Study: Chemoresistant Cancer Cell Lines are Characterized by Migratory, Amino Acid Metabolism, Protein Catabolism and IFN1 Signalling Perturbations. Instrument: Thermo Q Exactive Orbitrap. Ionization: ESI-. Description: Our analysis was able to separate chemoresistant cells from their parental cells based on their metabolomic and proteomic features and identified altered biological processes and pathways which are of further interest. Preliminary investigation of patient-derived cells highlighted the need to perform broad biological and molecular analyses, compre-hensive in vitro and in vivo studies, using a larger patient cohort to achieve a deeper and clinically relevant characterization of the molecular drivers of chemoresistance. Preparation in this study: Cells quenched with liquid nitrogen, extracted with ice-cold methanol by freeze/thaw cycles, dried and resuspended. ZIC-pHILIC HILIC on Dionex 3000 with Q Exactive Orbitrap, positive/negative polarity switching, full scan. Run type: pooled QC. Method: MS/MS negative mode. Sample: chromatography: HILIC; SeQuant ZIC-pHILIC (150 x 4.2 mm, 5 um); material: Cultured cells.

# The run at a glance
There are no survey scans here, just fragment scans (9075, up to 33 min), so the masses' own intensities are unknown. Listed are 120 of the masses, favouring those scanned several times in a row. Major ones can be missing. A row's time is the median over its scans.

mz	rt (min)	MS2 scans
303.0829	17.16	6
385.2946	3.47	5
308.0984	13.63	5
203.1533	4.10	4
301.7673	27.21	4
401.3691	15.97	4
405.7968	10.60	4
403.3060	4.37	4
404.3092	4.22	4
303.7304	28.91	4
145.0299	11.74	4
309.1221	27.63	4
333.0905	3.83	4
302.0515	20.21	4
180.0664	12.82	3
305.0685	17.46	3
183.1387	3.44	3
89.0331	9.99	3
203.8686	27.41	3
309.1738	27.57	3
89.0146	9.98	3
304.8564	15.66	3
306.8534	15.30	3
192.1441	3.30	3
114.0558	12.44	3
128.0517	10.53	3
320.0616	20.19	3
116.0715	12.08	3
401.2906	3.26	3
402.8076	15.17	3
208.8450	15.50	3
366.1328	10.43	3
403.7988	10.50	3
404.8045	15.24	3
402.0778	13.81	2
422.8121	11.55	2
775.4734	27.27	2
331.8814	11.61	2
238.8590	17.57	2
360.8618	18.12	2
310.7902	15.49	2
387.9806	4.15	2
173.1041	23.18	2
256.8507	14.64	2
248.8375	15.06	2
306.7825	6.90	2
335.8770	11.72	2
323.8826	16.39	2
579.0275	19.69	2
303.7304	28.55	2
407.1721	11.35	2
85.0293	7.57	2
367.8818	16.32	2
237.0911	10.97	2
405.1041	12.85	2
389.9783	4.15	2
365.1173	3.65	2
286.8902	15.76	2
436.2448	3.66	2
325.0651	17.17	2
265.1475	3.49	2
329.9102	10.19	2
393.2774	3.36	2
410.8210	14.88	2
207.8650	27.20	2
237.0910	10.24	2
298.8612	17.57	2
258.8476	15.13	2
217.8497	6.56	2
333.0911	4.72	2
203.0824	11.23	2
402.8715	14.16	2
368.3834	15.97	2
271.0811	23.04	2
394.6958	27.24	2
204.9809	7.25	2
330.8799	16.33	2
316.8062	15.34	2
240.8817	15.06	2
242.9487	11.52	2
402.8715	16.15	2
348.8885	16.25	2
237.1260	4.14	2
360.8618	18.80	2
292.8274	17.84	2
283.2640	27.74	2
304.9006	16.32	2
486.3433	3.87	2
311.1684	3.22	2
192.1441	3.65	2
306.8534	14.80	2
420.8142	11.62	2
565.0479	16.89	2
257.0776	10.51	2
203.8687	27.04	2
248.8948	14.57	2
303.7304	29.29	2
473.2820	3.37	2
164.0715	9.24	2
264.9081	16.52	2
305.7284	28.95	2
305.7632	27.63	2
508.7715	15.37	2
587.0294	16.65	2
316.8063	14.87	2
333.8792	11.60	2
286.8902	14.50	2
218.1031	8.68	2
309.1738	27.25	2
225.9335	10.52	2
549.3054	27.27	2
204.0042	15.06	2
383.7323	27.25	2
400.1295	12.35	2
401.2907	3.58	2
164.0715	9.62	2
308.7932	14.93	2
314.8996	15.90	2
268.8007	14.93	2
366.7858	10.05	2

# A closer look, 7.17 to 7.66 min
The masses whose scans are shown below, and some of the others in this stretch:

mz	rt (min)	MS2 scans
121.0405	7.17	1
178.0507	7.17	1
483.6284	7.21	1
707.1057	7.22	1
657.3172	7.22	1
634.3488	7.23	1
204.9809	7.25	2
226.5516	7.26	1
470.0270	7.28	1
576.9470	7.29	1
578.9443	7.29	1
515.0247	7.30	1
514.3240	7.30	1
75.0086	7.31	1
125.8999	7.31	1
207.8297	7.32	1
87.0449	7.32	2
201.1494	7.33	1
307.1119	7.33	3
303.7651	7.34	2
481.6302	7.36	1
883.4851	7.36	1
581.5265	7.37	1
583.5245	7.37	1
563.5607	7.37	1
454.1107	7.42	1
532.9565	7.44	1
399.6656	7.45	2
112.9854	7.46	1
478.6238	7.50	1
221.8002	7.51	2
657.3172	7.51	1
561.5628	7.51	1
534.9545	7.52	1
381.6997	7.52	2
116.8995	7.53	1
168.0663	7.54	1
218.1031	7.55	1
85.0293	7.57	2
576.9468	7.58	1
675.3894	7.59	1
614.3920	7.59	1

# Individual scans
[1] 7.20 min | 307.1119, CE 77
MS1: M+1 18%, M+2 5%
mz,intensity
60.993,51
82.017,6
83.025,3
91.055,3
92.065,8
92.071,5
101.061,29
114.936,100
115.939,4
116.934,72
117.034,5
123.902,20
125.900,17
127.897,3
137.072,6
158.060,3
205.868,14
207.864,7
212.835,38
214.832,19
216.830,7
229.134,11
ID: Tentative composition C15H19N2O3S-. The call may need more than this one scan. Some main peaks are unassigned, so the spectrum may be mixed.

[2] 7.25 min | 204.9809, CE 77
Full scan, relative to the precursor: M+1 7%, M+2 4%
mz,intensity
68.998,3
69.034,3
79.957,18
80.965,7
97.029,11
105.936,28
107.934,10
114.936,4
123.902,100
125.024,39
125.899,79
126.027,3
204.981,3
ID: C6H5O6S-; most likely C6H6O6S as [M-H]-. No structure assigned. Some main peaks are unassigned, so the spectrum may be mixed.

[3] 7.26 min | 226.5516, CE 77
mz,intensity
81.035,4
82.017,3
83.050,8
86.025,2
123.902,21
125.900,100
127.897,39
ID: Likely inorganic or metal-containing ion. (p = 0.80) The spectrum may be mixed.

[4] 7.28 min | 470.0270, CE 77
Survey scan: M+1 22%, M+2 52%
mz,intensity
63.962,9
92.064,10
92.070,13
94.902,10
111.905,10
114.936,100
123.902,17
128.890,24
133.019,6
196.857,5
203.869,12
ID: Likely inorganic or metal-containing ion. (p = 0.65)

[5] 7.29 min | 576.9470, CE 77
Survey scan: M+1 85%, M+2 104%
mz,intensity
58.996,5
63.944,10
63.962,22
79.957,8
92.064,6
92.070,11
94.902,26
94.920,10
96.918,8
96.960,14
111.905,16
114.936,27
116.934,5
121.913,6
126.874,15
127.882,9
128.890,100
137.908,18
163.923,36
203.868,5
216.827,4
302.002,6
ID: Likely inorganic or metal-containing ion. (p = 0.80)

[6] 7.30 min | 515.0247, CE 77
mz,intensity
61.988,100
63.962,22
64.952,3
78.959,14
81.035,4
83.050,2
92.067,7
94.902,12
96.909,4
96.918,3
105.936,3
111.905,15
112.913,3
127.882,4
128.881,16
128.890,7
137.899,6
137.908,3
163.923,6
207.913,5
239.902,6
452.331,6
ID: Likely inorganic or metal-containing ion. (p = 0.80) The spectrum may be mixed.

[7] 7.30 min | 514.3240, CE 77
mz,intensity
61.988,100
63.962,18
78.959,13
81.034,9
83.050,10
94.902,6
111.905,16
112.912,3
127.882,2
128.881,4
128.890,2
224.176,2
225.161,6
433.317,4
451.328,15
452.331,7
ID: No confident match or formula. The spectrum may be mixed.

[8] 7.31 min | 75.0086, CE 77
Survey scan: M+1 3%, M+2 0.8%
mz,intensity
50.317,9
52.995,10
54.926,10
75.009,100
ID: The ion is C2H3O3-. May be an in-source fragment.

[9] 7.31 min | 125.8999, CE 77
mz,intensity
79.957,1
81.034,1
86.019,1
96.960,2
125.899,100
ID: Likely inorganic or metal-containing ion. (p = 0.65)

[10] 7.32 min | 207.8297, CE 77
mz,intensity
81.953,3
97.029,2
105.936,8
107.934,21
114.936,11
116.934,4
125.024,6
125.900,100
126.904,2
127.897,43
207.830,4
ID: Likely inorganic or metal-containing ion. (p = 0.80)

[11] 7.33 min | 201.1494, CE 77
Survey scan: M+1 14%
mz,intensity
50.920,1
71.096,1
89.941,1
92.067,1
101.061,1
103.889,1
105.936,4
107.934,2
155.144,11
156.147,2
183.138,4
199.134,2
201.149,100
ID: The ion is C11H21O3-. (p = 1.00).
Peak formulas, by exact mass:
m/z 201.149 C11H21O3- precursor
m/z 183.138 C11H19O2-
m/z 155.144 C10H19O-
m/z 101.061 C5H9O2-

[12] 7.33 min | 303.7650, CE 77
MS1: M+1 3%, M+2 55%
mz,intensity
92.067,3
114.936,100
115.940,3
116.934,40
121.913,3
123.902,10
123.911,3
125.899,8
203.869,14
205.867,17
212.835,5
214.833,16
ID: Likely inorganic or metal-containing ion. (p = 0.80)

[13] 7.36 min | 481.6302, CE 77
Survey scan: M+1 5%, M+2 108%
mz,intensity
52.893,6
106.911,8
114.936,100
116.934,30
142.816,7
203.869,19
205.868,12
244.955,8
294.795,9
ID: Likely inorganic or metal-containing ion. (p = 0.65)

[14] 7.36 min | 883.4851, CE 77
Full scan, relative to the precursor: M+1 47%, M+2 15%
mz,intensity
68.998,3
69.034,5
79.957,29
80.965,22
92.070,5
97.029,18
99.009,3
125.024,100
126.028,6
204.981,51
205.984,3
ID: Unassigned.

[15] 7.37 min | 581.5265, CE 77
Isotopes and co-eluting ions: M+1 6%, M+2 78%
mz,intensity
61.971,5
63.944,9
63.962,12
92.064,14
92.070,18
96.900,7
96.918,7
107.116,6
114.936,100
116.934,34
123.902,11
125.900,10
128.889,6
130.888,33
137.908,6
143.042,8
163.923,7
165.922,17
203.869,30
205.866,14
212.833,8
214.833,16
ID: Likely inorganic or metal-containing ion. (p = 0.80)

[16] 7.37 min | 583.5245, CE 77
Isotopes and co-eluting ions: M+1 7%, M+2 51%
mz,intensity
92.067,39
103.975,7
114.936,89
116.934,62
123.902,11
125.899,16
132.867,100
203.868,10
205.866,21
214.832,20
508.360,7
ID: Likely inorganic or metal-containing ion. (p = 0.65)

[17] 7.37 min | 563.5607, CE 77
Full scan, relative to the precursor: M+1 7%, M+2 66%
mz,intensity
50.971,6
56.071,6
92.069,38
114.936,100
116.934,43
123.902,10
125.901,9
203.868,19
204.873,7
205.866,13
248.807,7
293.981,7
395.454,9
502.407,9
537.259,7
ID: Likely inorganic or metal-containing ion. (p = 0.80)

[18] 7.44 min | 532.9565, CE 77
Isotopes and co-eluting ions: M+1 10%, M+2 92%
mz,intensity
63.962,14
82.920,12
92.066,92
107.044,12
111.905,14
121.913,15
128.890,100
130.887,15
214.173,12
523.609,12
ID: Likely inorganic or metal-containing ion. (p = 0.65)

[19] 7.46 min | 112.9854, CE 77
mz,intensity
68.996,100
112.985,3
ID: Tentatively Trifluoroacetic acid, O=C(O)C(F)(F)F (C2HF3O2, [M-H]-). (p = 0.60). Likely class: Carboxylic acids and derivatives.
Peak formulas, by exact mass:
m/z 112.985 C2F3O2- precursor
m/z 68.996 CF3-
Candidates for C2HF3O2 [M-H]-, with the chance of each:
Trifluoroacetic acid, O=C(O)C(F)(F)F (0.60)
2,2-difluoro-2-hydroxyacetyl fluoride, O=C(F)C(O)(F)F (0.07)
difluoromethyl carbonofluoridate, O=C(F)OC(F)F (0.04)
not listed (0.29)

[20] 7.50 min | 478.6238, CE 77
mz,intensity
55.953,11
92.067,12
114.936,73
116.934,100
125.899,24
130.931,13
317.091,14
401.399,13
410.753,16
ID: Likely inorganic or metal-containing ion. (p = 0.80)

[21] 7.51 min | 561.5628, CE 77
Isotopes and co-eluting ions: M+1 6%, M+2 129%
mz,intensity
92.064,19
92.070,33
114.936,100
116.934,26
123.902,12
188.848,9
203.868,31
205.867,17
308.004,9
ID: Likely inorganic or metal-containing ion. (p = 0.80)

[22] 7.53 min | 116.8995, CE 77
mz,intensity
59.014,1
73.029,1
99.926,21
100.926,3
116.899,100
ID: Likely inorganic or metal-containing ion. (p = 0.80)

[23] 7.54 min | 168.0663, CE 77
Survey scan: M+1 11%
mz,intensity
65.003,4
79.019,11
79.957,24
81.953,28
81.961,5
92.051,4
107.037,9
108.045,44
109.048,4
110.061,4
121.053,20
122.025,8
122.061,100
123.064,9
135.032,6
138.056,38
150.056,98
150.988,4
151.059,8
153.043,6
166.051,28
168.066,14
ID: [M-H]-, C8H11NO3, c1(O)c(C)ncc(CO)c1CO, pyridoxine [level 2]. (Organoheterocyclic compounds / Pyridines and derivatives).
Peak formulas, by exact mass:
m/z 168.066 C8H10NO3- precursor
m/z 150.056 C8H8NO2-
m/z 138.056 C7H8NO2-
m/z 122.061 C7H8NO-
m/z 121.053 C7H7NO-•
m/z 110.061 C6H8NO-
m/z 108.045 C6H6NO-
m/z 92.051 C6H6N-
m/z 79.019 C5H3O-

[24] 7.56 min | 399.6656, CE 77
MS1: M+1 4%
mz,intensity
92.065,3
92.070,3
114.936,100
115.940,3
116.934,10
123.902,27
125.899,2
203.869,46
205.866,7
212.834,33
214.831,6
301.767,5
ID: Likely inorganic or metal-containing ion. (p = 0.80)

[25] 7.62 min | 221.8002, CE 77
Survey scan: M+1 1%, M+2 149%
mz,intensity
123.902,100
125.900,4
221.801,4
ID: Likely inorganic or metal-containing ion. (p = 0.80)

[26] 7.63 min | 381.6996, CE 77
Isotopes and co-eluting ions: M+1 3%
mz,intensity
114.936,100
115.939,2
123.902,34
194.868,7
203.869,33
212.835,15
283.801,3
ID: Likely inorganic or metal-containing ion. (p = 0.80)

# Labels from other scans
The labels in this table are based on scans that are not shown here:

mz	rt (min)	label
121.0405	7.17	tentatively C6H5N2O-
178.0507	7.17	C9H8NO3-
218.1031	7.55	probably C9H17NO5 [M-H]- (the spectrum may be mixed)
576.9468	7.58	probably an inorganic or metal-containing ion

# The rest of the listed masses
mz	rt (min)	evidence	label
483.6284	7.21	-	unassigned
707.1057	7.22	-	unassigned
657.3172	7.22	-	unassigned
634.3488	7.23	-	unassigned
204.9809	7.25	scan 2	probably C6H6O6S [M-H]- (the spectrum may be mixed)
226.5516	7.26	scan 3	probably an inorganic or metal-containing ion
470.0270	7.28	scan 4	probably an inorganic or metal-containing ion
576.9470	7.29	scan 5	probably an inorganic or metal-containing ion
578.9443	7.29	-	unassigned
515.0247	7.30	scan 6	probably an inorganic or metal-containing ion
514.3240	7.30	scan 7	unassigned
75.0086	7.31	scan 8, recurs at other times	probably C2H3O3- (perhaps background, or a peak's tail)
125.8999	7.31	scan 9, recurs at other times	probably an inorganic or metal-containing ion (perhaps background, or a peak's tail)
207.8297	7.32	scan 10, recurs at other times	probably an inorganic or metal-containing ion (perhaps background, or a peak's tail)
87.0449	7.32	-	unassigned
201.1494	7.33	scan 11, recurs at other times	C11H21O3- (perhaps background, or a peak's tail)
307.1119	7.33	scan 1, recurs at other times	tentatively C15H19N2O3S- (the spectrum may be mixed) (perhaps background, or a peak's tail)
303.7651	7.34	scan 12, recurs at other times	probably an inorganic or metal-containing ion (perhaps background, or a peak's tail)
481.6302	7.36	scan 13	probably an inorganic or metal-containing ion
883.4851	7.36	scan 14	unassigned
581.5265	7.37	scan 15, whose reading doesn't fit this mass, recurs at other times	unassigned (perhaps background, or a peak's tail)
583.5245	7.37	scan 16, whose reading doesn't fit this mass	unassigned
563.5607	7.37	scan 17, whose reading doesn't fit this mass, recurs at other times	unassigned (perhaps background, or a peak's tail)
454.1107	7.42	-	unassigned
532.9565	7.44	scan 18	probably an inorganic or metal-containing ion
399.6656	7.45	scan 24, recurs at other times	probably an inorganic or metal-containing ion (perhaps background, or a peak's tail)
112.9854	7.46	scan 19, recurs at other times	tentatively Trifluoroacetic acid, C2HF3O2 [M-H]-, usually a lab contaminant (perhaps background, or a peak's tail)
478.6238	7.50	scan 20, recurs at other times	probably an inorganic or metal-containing ion (perhaps background, or a peak's tail)
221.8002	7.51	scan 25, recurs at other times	probably an inorganic or metal-containing ion (perhaps background, or a peak's tail)
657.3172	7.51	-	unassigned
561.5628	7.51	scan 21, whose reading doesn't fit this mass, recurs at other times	unassigned (perhaps background, or a peak's tail)
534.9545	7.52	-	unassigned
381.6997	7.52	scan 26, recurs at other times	probably an inorganic or metal-containing ion (perhaps background, or a peak's tail)
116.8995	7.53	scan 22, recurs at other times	probably an inorganic or metal-containing ion (perhaps background, or a peak's tail)
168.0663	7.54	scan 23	putatively pyridoxine, C8H11NO3 [M-H]-
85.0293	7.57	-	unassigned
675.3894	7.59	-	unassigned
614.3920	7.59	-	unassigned